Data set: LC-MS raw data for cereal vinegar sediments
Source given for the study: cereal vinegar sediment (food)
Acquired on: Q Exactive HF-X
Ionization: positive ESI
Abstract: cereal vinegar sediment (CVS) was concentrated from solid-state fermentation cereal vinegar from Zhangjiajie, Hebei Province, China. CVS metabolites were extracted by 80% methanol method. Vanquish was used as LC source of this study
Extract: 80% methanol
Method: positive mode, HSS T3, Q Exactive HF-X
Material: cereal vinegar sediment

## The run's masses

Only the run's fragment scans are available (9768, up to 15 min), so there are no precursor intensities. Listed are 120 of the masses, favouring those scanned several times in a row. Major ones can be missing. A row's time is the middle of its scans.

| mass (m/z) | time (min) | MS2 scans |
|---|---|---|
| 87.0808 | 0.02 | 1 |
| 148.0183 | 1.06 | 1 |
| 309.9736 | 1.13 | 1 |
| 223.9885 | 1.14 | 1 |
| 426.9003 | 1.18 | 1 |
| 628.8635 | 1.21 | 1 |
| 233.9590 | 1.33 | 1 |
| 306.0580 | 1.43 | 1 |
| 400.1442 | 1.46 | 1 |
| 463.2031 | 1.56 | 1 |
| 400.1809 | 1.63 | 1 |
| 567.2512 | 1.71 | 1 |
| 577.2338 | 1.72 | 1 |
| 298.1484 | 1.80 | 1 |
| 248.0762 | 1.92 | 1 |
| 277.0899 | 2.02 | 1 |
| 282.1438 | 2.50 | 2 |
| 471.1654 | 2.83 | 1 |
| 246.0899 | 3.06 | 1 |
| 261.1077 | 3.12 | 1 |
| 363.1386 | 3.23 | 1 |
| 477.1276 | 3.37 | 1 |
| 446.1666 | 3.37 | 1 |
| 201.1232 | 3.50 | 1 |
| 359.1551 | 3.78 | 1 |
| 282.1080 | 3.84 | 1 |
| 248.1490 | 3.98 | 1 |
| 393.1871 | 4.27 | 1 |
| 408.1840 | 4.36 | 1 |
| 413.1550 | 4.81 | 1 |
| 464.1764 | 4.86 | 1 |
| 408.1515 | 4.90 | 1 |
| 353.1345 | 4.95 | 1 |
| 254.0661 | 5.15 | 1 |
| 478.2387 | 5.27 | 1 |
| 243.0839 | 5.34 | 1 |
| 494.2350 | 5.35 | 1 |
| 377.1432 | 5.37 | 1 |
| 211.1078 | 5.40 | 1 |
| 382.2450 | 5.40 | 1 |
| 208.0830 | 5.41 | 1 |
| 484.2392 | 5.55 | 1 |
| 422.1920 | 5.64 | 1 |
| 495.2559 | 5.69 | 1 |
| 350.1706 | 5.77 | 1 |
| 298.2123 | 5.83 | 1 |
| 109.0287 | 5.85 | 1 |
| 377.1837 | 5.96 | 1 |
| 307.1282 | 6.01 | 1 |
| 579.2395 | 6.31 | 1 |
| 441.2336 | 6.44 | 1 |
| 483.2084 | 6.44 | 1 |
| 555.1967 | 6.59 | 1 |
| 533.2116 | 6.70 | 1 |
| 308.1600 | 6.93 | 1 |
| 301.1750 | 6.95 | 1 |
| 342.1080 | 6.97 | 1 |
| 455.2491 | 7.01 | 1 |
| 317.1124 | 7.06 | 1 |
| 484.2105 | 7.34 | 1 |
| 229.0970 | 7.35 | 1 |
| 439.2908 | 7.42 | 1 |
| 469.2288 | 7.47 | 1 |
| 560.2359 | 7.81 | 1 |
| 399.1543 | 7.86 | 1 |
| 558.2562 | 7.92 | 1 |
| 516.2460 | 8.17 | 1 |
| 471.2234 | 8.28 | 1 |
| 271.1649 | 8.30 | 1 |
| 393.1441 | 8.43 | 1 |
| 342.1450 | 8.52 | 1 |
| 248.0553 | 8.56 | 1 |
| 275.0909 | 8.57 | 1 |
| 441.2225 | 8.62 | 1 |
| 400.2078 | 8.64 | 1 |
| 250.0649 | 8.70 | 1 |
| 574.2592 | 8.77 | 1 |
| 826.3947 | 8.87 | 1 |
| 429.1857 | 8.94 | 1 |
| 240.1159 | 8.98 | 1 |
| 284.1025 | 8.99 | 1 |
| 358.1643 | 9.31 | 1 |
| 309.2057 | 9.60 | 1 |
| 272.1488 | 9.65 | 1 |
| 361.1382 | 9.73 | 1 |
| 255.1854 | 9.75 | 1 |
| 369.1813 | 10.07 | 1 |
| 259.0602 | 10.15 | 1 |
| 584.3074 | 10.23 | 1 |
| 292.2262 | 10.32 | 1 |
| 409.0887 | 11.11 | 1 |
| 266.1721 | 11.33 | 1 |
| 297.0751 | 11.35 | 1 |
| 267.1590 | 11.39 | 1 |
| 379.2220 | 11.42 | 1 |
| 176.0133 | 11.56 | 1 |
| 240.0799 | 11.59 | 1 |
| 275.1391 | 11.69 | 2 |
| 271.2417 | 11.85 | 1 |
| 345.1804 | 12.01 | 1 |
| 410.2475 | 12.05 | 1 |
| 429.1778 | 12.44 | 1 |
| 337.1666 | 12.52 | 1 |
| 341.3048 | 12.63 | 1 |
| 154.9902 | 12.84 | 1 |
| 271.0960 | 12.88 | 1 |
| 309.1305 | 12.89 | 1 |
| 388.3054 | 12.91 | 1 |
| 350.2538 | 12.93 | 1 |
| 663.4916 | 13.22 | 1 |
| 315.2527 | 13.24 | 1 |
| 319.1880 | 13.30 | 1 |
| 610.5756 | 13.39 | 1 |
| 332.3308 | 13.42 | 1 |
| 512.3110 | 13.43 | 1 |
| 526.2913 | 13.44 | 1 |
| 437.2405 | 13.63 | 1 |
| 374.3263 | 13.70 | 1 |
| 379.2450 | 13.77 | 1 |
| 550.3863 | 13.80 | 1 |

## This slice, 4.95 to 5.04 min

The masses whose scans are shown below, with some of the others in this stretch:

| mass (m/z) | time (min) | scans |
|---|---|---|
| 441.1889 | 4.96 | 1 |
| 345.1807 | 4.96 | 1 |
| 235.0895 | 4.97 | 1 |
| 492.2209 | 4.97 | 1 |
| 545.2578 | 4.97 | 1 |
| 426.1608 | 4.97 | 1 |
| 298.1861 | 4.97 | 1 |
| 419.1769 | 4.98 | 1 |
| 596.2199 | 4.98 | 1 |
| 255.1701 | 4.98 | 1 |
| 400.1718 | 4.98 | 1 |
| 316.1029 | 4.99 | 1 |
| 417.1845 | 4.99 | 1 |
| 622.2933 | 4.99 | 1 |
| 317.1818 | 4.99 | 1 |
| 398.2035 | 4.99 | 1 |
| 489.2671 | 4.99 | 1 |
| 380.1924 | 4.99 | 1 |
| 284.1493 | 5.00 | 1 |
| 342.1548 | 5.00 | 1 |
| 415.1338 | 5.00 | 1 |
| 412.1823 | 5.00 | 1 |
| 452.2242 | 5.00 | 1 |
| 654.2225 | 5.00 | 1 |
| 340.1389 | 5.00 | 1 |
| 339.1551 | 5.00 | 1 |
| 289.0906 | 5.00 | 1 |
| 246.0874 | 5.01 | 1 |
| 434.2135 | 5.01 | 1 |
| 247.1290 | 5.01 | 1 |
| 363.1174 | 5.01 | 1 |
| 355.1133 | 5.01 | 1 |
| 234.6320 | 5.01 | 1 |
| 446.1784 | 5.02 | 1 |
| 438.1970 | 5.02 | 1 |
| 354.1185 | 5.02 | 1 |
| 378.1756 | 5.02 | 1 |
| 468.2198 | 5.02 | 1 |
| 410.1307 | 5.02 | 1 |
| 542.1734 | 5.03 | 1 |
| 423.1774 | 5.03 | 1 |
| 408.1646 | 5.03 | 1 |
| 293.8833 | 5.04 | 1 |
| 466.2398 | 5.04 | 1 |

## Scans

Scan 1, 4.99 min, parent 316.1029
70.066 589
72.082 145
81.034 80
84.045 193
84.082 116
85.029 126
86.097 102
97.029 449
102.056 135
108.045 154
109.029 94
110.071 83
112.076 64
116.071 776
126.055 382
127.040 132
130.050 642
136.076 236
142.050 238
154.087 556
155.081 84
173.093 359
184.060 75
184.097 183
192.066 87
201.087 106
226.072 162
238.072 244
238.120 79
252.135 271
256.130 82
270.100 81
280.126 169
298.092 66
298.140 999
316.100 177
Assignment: Best ion formula, uncertain: C13H18NO8+. This ion alone may not settle the call.
Assigned peaks:
m/z 70.066 C4H8N+
m/z 72.082 C4H10N+
m/z 81.034 C5H5O+
m/z 84.045 C4H6NO+
m/z 84.082 C5H10N+
m/z 85.029 C4H5O2+
m/z 86.097 C5H12N+
m/z 97.029 C5H5O2+
m/z 102.056 C4H8NO2+
m/z 108.045 C6H6NO+
m/z 109.029 C6H5O2+
m/z 112.076 C6H10NO+
m/z 116.071 C5H10NO2+
m/z 126.055 C6H8NO2+ (loss of C7H10O6)
m/z 127.040 C6H7O3+ (loss of C7H11NO5)
m/z 130.050 C5H8NO3+ (loss of C8H10O5)
m/z 136.076 C8H10NO+ (loss of C5H8O7)
m/z 142.050 C6H8NO3+ (loss of C7H10O5)
m/z 154.087 C8H12NO2+ (loss of C5H6O6)
m/z 184.097 C9H14NO3+ (loss of C4H4O5)
m/z 192.066 C10H10NO3+ (loss of C3H8O5)
m/z 226.072 C10H12NO5+ (loss of C3H6O3)
m/z 238.072 C11H12NO5+ (loss of C2H6O3)

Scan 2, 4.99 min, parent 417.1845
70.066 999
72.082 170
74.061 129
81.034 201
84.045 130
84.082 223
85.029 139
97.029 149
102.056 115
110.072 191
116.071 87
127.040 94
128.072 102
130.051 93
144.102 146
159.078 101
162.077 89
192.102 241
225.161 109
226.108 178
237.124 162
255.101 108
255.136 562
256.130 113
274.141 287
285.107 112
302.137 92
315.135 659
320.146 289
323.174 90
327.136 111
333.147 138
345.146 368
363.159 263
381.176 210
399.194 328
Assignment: Low-mass fragments fit 162.077 C6H12NO4+, 159.078 C6H11N2O3+, 144.102 C7H14NO2+, 130.051 C5H8NO3+, 128.072 C6H10NO2+, 127.040 C6H7O3+, 116.071 C5H10NO2+, 110.072 C5H8N3+, 102.056 C4H8NO2+, 97.029 C5H5O2+, 85.029 C4H5O2+, 84.082 C5H10N+, 70.066 C4H8N+. Often a marker: 110.072 (histidine immonium), 84.082 (lysine or pipecolate immonium), 70.066 (proline immonium); isomers are possible.

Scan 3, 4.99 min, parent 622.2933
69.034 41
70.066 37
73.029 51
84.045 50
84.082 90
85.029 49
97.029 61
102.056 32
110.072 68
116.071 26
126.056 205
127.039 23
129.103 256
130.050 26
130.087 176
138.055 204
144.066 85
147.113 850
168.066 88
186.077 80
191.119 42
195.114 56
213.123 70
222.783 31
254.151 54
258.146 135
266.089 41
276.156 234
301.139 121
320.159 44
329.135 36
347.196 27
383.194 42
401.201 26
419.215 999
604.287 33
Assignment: Tentatively CC(=O)NC1C(O)OC(CO)C(O)C1OC(C)C(=O)NC(C)C(=O)NC(CCC(=O)NC(CCCCN)C(=O)O)C(=O)O or a related isomer (C25H43N5O13, [M+H]+). Class: Saccharolipids.
Structure candidates for C25H43N5O13 [M+H]+, most likely first:
0.16 CC(=O)NC1C(O)OC(CO)C(O)C1OC(C)C(=O)NC(C)C(=O)NC(CCC(=O)NC(CCCCN)C(=O)O)C(=O)O
0.84 other
Assigned peaks:
m/z 69.034 C4H5O+
m/z 73.029 C3H5O2+
m/z 84.045 C4H6NO+
m/z 84.082 C5H10N+
m/z 85.029 C4H5O2+
m/z 97.029 C5H5O2+
m/z 110.072 C5H8N3+
m/z 126.056 C6H8NO2+
m/z 129.103 C6H13N2O+
m/z 130.087 C6H12NO2+
m/z 138.055 C7H8NO2+
m/z 144.066 C6H10NO3+
m/z 147.113 C6H15N2O2+
m/z 168.066 C8H10NO3+
m/z 186.077 C8H12NO4+
m/z 191.119 C11H15N2O+
m/z 195.114 C10H15N2O2+
m/z 254.151 C12H20N3O3+
m/z 258.146 C11H20N3O4+
m/z 266.089 C10H12N5O4+
m/z 276.156 C11H22N3O5+
m/z 301.139 C11H19N5O5+•
m/z 383.194 C17H27N4O6+
m/z 419.215 C17H31N4O8+

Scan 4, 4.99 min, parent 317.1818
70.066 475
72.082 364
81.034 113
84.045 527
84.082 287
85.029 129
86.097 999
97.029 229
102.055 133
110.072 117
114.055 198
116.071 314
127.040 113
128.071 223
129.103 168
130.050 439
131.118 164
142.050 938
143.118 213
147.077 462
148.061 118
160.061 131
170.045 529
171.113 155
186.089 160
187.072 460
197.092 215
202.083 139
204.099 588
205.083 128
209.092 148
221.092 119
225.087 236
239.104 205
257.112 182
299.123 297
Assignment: Best ion formula, uncertain: C13H25N4O5+. This spectrum alone may not be enough to confirm it.
Structure candidates for C13H24N4O5 [M+H]+, most likely first:
0.11 Gly-Leu-Gln, CC(C)CC(NC(=O)CN)C(=O)NC(CCC(N)=O)C(=O)O
0.08 Gly-Ile-Gln, CCC(C)C(NC(=O)CN)C(=O)NC(CCC(N)=O)C(=O)O
0.81 other
Assigned peaks:
m/z 70.066 C4H8N+
m/z 72.082 C4H10N+
m/z 81.034 C5H5O+
m/z 84.045 C4H6NO+
m/z 84.082 C5H10N+
m/z 85.029 C4H5O2+
m/z 86.097 C5H12N+
m/z 97.029 C5H5O2+
m/z 102.055 C4H8NO2+
m/z 110.072 C5H8N3+
m/z 114.055 C5H8NO2+
m/z 116.071 C5H10NO2+
m/z 127.040 C6H7O3+ (loss of C7H18N4O2)
m/z 128.071 C6H10NO2+ (loss of C7H15N3O3)
m/z 129.103 C6H13N2O+ (loss of C7H12N2O4)
m/z 130.050 C5H8NO3+ (loss of C8H17N3O2)
m/z 131.118 C6H15N2O+ (loss of C7H10N2O4)
m/z 142.050 C6H8NO3+ (loss of C7H17N3O2)
m/z 143.118 C7H15N2O+ (loss of C6H10N2O4)
m/z 147.077 C5H11N2O3+ (loss of C8H14N2O2)
m/z 148.061 C5H10NO4+ (loss of C8H15N3O)
m/z 160.061 C6H10NO4+ (loss of C7H15N3O)
m/z 170.045 C7H8NO4+ (loss of C6H17N3O)
m/z 171.113 C8H15N2O2+ (loss of C5H10N2O3)
m/z 187.072 C7H11N2O4+ (loss of C6H14N2O)
m/z 197.092 C9H13N2O3+ (loss of C4H12N2O2)
m/z 202.083 C7H12N3O4+ (loss of C6H13NO)
m/z 204.099 C7H14N3O4+ (loss of C6H11NO)
m/z 205.083 C7H13N2O5+ (loss of C6H12N2)
m/z 209.092 C10H13N2O3+
m/z 225.087 C10H13N2O4+
m/z 239.104 C11H15N2O4+

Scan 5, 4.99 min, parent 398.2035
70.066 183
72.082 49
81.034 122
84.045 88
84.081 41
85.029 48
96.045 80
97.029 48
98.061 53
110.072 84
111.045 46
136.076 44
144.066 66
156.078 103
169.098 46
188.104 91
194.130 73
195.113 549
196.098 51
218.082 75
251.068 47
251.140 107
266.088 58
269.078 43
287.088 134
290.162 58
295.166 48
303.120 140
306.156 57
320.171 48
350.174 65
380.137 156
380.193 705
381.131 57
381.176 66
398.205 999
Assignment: Best ion formula, uncertain: C17H28N5O6+. This spectrum alone may not be enough to confirm it.
Assigned peaks:
m/z 70.066 C4H8N+
m/z 72.082 C4H10N+
m/z 81.034 C5H5O+
m/z 84.045 C4H6NO+
m/z 84.081 C5H10N+
m/z 85.029 C4H5O2+
m/z 96.045 C5H6NO+
m/z 97.029 C5H5O2+
m/z 98.061 C5H8NO+
m/z 110.072 C5H8N3+
m/z 111.045 C6H7O2+
m/z 136.076 C8H10NO+
m/z 144.066 C6H10NO3+
m/z 156.078 C6H10N3O2+
m/z 169.098 C8H13N2O2+
m/z 188.104 C7H14N3O3+
m/z 194.130 C10H16N3O+
m/z 195.113 C10H15N2O2+
m/z 196.098 C10H14NO3+
m/z 218.082 C12H12NO3+ (loss of C5H16N4O3)
m/z 251.068 C11H11N2O5+ (loss of C6H17N3O)
m/z 251.140 C13H19N2O3+ (loss of C4H9N3O3)
m/z 269.078 C11H13N2O6+ (loss of C6H15N3)
m/z 287.088 C9H13N5O6+•
m/z 290.162 C14H20N5O2+ (loss of C3H8O4)
m/z 295.166 C15H23N2O4+ (loss of C2H5N3O2)
m/z 306.156 C14H20N5O3+ (loss of C3H8O3)
m/z 380.193 C17H26N5O5+ (loss of H2O)
m/z 398.205 C17H28N5O6+ precursor

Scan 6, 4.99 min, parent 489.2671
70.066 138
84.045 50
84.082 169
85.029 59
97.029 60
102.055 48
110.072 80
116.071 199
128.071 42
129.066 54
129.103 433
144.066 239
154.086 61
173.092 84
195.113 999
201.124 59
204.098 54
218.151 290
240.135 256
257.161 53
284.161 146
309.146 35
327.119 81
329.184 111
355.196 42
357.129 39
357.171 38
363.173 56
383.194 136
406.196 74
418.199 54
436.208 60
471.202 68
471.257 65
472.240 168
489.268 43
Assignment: Likely formula C20H36N6O8 ([M+H]+, ion C20H37N6O8+). Class: Carboxylic acids and derivatives.
Assigned peaks:
m/z 70.066 C4H8N+
m/z 84.045 C4H6NO+
m/z 84.082 C5H10N+
m/z 85.029 C4H5O2+
m/z 97.029 C5H5O2+
m/z 102.055 C4H8NO2+
m/z 110.072 C5H8N3+
m/z 116.071 C5H10NO2+
m/z 128.071 C6H10NO2+
m/z 129.066 C5H9N2O2+
m/z 129.103 C6H13N2O+
m/z 144.066 C6H10NO3+
m/z 154.086 C8H12NO2+
m/z 173.092 C7H13N2O3+
m/z 195.113 C10H15N2O2+
m/z 201.124 C9H17N2O3+
m/z 204.098 C7H14N3O4+
m/z 218.151 C9H20N3O3+
m/z 240.135 C11H18N3O3+
m/z 257.161 C11H21N4O3+
m/z 284.161 C13H22N3O4+
m/z 329.184 C14H25N4O5+ (loss of C6H12N2O3)
m/z 383.194 C17H27N4O6+ (loss of C3H10N2O2)
m/z 406.196 C15H28N5O8+ (loss of C5H9N)
m/z 471.257 C20H35N6O7+ (loss of H2O)
m/z 489.268 C20H37N6O8+ precursor

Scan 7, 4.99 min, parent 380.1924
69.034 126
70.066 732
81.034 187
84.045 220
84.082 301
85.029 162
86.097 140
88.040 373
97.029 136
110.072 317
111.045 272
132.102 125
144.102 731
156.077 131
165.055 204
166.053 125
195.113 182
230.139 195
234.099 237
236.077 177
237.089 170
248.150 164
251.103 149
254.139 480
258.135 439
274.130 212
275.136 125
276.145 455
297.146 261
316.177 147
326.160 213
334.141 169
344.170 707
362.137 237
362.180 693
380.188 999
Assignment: Neutral losses: CH2O2 + H2O to 316.177. Low-mass fragments fit 156.077 C6H10N3O2+, 144.102 C7H14NO2+, 132.102 C6H14NO2+, 111.045 C6H7O2+, 110.072 C5H8N3+, 97.029 C5H5O2+, 88.040 C3H6NO2+, 86.097 C5H12N+, 85.029 C4H5O2+, 84.082 C5H10N+, 69.034 C4H5O+. Often a marker: 110.072 (histidine immonium), 86.097 (leucine or isoleucine immonium), 84.082 (lysine or pipecolate immonium); isomers are possible.

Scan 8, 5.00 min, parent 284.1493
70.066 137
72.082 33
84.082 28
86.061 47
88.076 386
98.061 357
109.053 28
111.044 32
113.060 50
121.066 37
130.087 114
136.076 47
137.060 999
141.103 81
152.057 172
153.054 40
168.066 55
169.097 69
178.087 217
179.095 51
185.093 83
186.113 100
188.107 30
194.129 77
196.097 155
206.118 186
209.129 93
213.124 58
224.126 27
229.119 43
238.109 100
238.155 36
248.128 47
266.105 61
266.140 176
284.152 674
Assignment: The ion is C14H22NO5+.
Assigned peaks:
m/z 70.066 C4H8N+
m/z 86.061 C4H8NO+ (loss of C10H14O4)
m/z 88.076 C4H10NO+ (loss of C10H12O4)
m/z 98.061 C5H8NO+ (loss of C9H14O4)
m/z 113.060 C6H9O2+ (loss of C8H13NO3)
m/z 130.087 C6H12NO2+ (loss of C8H10O3)
m/z 136.076 C8H10NO+ (loss of C6H12O4)
m/z 137.060 C8H9O2+ (loss of C6H13NO3)
m/z 168.066 C8H10NO3+ (loss of C6H12O2)
m/z 178.087 C10H12NO2+ (loss of C4H10O3)
m/z 186.113 C9H16NO3+ (loss of C5H6O2)
m/z 196.097 C10H14NO3+ (loss of C4H8O2)
m/z 206.118 C12H16NO2+ (loss of C2H6O3)
m/z 238.109 C12H16NO4+ (loss of C2H6O)
m/z 248.128 C14H18NO3+ (loss of 2 H2O)
m/z 266.140 C14H20NO4+ (loss of H2O)
m/z 284.152 C14H22NO5+ precursor

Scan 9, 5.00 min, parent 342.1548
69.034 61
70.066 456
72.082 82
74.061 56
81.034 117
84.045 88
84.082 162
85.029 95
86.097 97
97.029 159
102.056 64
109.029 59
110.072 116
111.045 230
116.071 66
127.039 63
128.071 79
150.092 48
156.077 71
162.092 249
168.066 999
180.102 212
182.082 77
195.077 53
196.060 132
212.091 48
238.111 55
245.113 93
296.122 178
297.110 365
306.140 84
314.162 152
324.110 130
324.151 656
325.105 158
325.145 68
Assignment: Neutral losses: CO to 314.162, C6H10O5 to 180.102, C6H12O6 to 162.092. Low-mass fragments fit 168.066 C8H10NO3+, 156.077 C6H10N3O2+, 128.071 C6H10NO2+, 127.039 C6H7O3+, 116.071 C5H10NO2+, 111.045 C6H7O2+, 110.072 C5H8N3+, 109.029 C6H5O2+, 102.056 C4H8NO2+, 97.029 C5H5O2+, 86.097 C5H12N+, 84.082 C5H10N+, 84.045 C4H6NO+, 81.034 C5H5O+, 74.061 C3H8NO+, 70.066 C4H8N+, 69.034 C4H5O+. Often a marker: 84.082 (lysine or pipecolate immonium), 70.066 (proline immonium); isomers are possible.

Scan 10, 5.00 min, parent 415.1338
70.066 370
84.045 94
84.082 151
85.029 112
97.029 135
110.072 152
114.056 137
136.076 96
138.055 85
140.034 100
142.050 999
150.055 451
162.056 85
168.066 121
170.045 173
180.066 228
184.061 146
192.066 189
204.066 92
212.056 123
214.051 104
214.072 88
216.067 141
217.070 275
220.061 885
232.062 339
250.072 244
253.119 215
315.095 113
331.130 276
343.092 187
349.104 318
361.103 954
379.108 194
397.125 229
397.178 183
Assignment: Neutral losses: H2O to 397.125, 3 H2O to 361.103, C8H13NO5 to 212.056. Low-mass fragments fit 170.045 C7H8NO4+, 168.066 C8H10NO3+, 142.050 C6H8NO3+, 140.034 C6H6NO3+, 136.076 C8H10NO+, 114.056 C5H8NO2+, 110.072 C5H8N3+, 97.029 C5H5O2+, 85.029 C4H5O2+, 84.082 C5H10N+, 84.045 C4H6NO+, 70.066 C4H8N+. Often a marker: 110.072 (histidine immonium), 84.082 (lysine or pipecolate immonium), 70.066 (proline immonium); isomers are possible.

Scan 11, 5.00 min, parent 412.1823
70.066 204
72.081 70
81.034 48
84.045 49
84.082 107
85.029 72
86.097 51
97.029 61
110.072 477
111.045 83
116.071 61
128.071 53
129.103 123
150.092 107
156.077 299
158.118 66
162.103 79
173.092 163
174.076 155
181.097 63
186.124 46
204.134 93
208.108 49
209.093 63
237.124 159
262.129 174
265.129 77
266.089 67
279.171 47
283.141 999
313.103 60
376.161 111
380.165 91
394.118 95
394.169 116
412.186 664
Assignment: Likely formula C17H25N5O7 ([M+H]+, ion C17H26N5O7+).
Assigned peaks:
m/z 70.066 C4H8N+
m/z 72.081 C4H10N+
m/z 81.034 C5H5O+
m/z 84.045 C4H6NO+
m/z 84.082 C5H10N+
m/z 85.029 C4H5O2+
m/z 86.097 C5H12N+
m/z 97.029 C5H5O2+
m/z 110.072 C5H8N3+
m/z 111.045 C6H7O2+
m/z 116.071 C5H10NO2+
m/z 128.071 C6H10NO2+
m/z 129.103 C6H13N2O+
m/z 150.092 C9H12NO+
m/z 156.077 C6H10N3O2+
m/z 158.118 C8H16NO2+
m/z 162.103 C9H12N3+
m/z 173.092 C7H13N2O3+
m/z 174.076 C7H12NO4+
m/z 181.097 C9H13N2O2+
m/z 186.124 C8H16N3O2+
m/z 204.134 C8H18N3O3+
m/z 208.108 C10H14N3O2+
m/z 209.093 C10H13N2O3+
m/z 237.124 C12H17N2O3+ (loss of C5H9N3O4)
m/z 262.129 C11H20NO6+ (loss of C6H6N4O)
m/z 265.129 C11H21O7+ (loss of C6H5N5)
m/z 266.089 C10H12N5O4+ (loss of C7H14O3)
m/z 279.171 C15H23N2O3+ (loss of C2H3N3O4)
m/z 283.141 C12H19N4O4+ (loss of C5H7NO3)
m/z 412.186 C17H26N5O7+ precursor

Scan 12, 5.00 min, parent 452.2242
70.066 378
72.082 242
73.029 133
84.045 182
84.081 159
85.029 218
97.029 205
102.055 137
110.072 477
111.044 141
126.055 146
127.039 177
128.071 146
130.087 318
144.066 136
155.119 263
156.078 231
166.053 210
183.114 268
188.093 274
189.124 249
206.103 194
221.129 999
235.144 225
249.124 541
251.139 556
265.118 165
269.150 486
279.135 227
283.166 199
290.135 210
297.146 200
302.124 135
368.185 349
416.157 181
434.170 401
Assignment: Low-mass fragments fit 156.078 C6H10N3O2+, 155.119 C8H15N2O+, 144.066 C6H10NO3+, 130.087 C6H12NO2+, 128.071 C6H10NO2+, 127.039 C6H7O3+, 126.055 C6H8NO2+, 111.044 C6H7O2+, 110.072 C5H8N3+, 102.055 C4H8NO2+, 97.029 C5H5O2+, 85.029 C4H5O2+, 84.081 C5H10N+, 84.045 C4H6NO+, 73.029 C3H5O2+, 72.082 C4H10N+. Often a marker: 110.072 (histidine immonium), 84.081 (lysine or pipecolate immonium), 84.045 (glutamate or glutamine fragment); isomers are possible.

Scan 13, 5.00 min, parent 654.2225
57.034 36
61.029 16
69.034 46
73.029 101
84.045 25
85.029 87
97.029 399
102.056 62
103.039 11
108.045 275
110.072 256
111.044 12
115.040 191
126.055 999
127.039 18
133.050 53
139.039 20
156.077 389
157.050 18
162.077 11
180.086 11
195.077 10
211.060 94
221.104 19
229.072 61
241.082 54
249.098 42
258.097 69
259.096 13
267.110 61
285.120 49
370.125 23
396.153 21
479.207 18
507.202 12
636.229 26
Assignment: Low-mass fragments fit 156.077 C6H10N3O2+, 133.050 C5H9O4+, 126.055 C6H8NO2+, 115.040 C5H7O3+, 110.072 C5H8N3+, 108.045 C6H6NO+, 102.056 C4H8NO2+, 97.029 C5H5O2+, 85.029 C4H5O2+, 73.029 C3H5O2+. Often a marker: 110.072 (histidine immonium); isomers are possible.

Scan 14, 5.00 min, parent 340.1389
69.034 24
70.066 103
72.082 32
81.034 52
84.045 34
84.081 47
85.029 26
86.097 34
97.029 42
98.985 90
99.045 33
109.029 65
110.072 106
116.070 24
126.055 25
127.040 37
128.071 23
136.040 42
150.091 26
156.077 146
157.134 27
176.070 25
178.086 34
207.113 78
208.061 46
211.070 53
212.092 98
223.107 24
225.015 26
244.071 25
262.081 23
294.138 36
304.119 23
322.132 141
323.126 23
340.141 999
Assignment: Best ion formula, uncertain: C16H22NO7+. This ion alone may not settle the call.
Assigned peaks:
m/z 69.034 C4H5O+
m/z 70.066 C4H8N+
m/z 72.082 C4H10N+
m/z 81.034 C5H5O+
m/z 84.045 C4H6NO+
m/z 84.081 C5H10N+
m/z 85.029 C4H5O2+
m/z 86.097 C5H12N+
m/z 97.029 C5H5O2+
m/z 99.045 C5H7O2+
m/z 109.029 C6H5O2+
m/z 116.070 C5H10NO2+
m/z 126.055 C6H8NO2+
m/z 127.040 C6H7O3+
m/z 128.071 C6H10NO2+
m/z 136.040 C7H6NO2+
m/z 150.091 C9H12NO+ (loss of C7H10O6)
m/z 178.086 C10H12NO2+ (loss of C6H10O5)
m/z 208.061 C10H10NO4+ (loss of C6H12O3)
m/z 212.092 C10H14NO4+ (loss of C6H8O3)
m/z 304.119 C16H18NO5+ (loss of 2 H2O)
m/z 340.141 C16H22NO7+ precursor

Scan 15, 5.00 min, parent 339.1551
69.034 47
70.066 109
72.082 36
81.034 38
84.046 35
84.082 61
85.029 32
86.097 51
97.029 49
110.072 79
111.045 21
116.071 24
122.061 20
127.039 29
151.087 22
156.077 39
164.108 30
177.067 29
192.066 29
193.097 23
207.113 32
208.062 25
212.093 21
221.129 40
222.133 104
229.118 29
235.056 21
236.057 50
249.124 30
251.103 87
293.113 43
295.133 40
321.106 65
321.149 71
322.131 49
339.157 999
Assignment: Neutral losses: NH3 to 322.131, C5H8O4 to 207.113, C6H10O4 to 193.097. Low-mass fragments fit 164.108 C10H14NO+, 156.077 C6H10N3O2+, 151.087 C8H11N2O+, 127.039 C6H7O3+, 122.061 C7H8NO+, 116.071 C5H10NO2+, 111.045 C6H7O2+, 110.072 C5H8N3+, 97.029 C5H5O2+, 86.097 C5H12N+, 85.029 C4H5O2+, 84.082 C5H10N+, 81.034 C5H5O+, 70.066 C4H8N+. Often a marker: 110.072 (histidine immonium), 86.097 (leucine or isoleucine immonium), 84.082 (lysine or pipecolate immonium); isomers are possible.

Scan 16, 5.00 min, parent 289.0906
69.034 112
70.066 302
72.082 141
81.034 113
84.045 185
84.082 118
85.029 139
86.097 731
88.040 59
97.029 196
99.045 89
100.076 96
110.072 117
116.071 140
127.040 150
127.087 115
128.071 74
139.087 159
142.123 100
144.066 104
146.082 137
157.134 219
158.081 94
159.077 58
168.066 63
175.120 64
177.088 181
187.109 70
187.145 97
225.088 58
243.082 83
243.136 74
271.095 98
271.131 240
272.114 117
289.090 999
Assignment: Neutral losses: C6H10O5 to 127.040. Low-mass fragments fit 168.066 C8H10NO3+, 159.077 C6H11N2O3+, 146.082 C6H12NO3+, 144.066 C6H10NO3+, 139.087 C7H11N2O+, 128.071 C6H10NO2+, 127.087 C6H11N2O+, 127.040 C6H7O3+, 116.071 C5H10NO2+, 110.072 C5H8N3+, 100.076 C5H10NO+, 99.045 C5H7O2+, 97.029 C5H5O2+, 88.040 C3H6NO2+, 86.097 C5H12N+, 85.029 C4H5O2+, 84.082 C5H10N+, 84.045 C4H6NO+, 81.034 C5H5O+, 72.082 C4H10N+, 70.066 C4H8N+. Often a marker: 110.072 (histidine immonium), 86.097 (leucine or isoleucine immonium), 84.082 (lysine or pipecolate immonium); isomers are possible.

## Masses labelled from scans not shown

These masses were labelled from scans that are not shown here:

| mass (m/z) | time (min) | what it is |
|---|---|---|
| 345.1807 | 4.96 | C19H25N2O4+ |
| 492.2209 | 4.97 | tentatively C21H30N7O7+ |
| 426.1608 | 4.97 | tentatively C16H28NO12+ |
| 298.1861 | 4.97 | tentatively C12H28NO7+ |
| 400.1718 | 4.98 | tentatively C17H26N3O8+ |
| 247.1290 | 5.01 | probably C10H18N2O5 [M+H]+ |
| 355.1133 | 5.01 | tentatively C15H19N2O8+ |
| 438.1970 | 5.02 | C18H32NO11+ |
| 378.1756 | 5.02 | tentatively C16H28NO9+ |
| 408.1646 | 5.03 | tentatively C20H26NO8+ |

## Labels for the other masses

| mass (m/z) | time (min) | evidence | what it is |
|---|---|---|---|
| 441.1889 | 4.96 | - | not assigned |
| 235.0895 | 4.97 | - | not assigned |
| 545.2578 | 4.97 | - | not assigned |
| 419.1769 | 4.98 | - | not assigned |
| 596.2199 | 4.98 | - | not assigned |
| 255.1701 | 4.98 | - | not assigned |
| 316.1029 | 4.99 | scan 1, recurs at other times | tentatively C13H18NO8+ (perhaps background, or a peak's tail) |
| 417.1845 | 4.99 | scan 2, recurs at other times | not assigned (perhaps background, or a peak's tail) |
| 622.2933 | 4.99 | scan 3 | tentatively CC(=O)NC1C(O)OC(CO)C(O)C1OC(C)C(=O)NC(C)C(=O)NC(CCC(=O)NC(CCCCN)C(=O)O)C(=O)O or an isomer, C25H43N5O13 [M+H]+ |
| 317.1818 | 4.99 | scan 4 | tentatively C13H25N4O5+ |
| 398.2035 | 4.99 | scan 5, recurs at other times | tentatively C17H28N5O6+ (perhaps background, or a peak's tail) |
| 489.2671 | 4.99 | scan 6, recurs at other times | probably C20H36N6O8 [M+H]+ (perhaps background, or a peak's tail) |
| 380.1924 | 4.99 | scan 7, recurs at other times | not assigned (perhaps background, or a peak's tail) |
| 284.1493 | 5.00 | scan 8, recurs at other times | C14H22NO5+ (perhaps background, or a peak's tail) |
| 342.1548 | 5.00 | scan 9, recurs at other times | not assigned (perhaps background, or a peak's tail) |
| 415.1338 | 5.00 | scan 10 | not assigned |
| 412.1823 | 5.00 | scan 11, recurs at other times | probably C17H25N5O7 [M+H]+ (perhaps background, or a peak's tail) |
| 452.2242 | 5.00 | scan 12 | not assigned |
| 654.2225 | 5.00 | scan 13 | not assigned |
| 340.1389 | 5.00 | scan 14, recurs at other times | tentatively C16H22NO7+ (perhaps background, or a peak's tail) |
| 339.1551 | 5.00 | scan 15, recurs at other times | not assigned (perhaps background, or a peak's tail) |
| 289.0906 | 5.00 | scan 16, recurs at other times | not assigned (perhaps background, or a peak's tail) |
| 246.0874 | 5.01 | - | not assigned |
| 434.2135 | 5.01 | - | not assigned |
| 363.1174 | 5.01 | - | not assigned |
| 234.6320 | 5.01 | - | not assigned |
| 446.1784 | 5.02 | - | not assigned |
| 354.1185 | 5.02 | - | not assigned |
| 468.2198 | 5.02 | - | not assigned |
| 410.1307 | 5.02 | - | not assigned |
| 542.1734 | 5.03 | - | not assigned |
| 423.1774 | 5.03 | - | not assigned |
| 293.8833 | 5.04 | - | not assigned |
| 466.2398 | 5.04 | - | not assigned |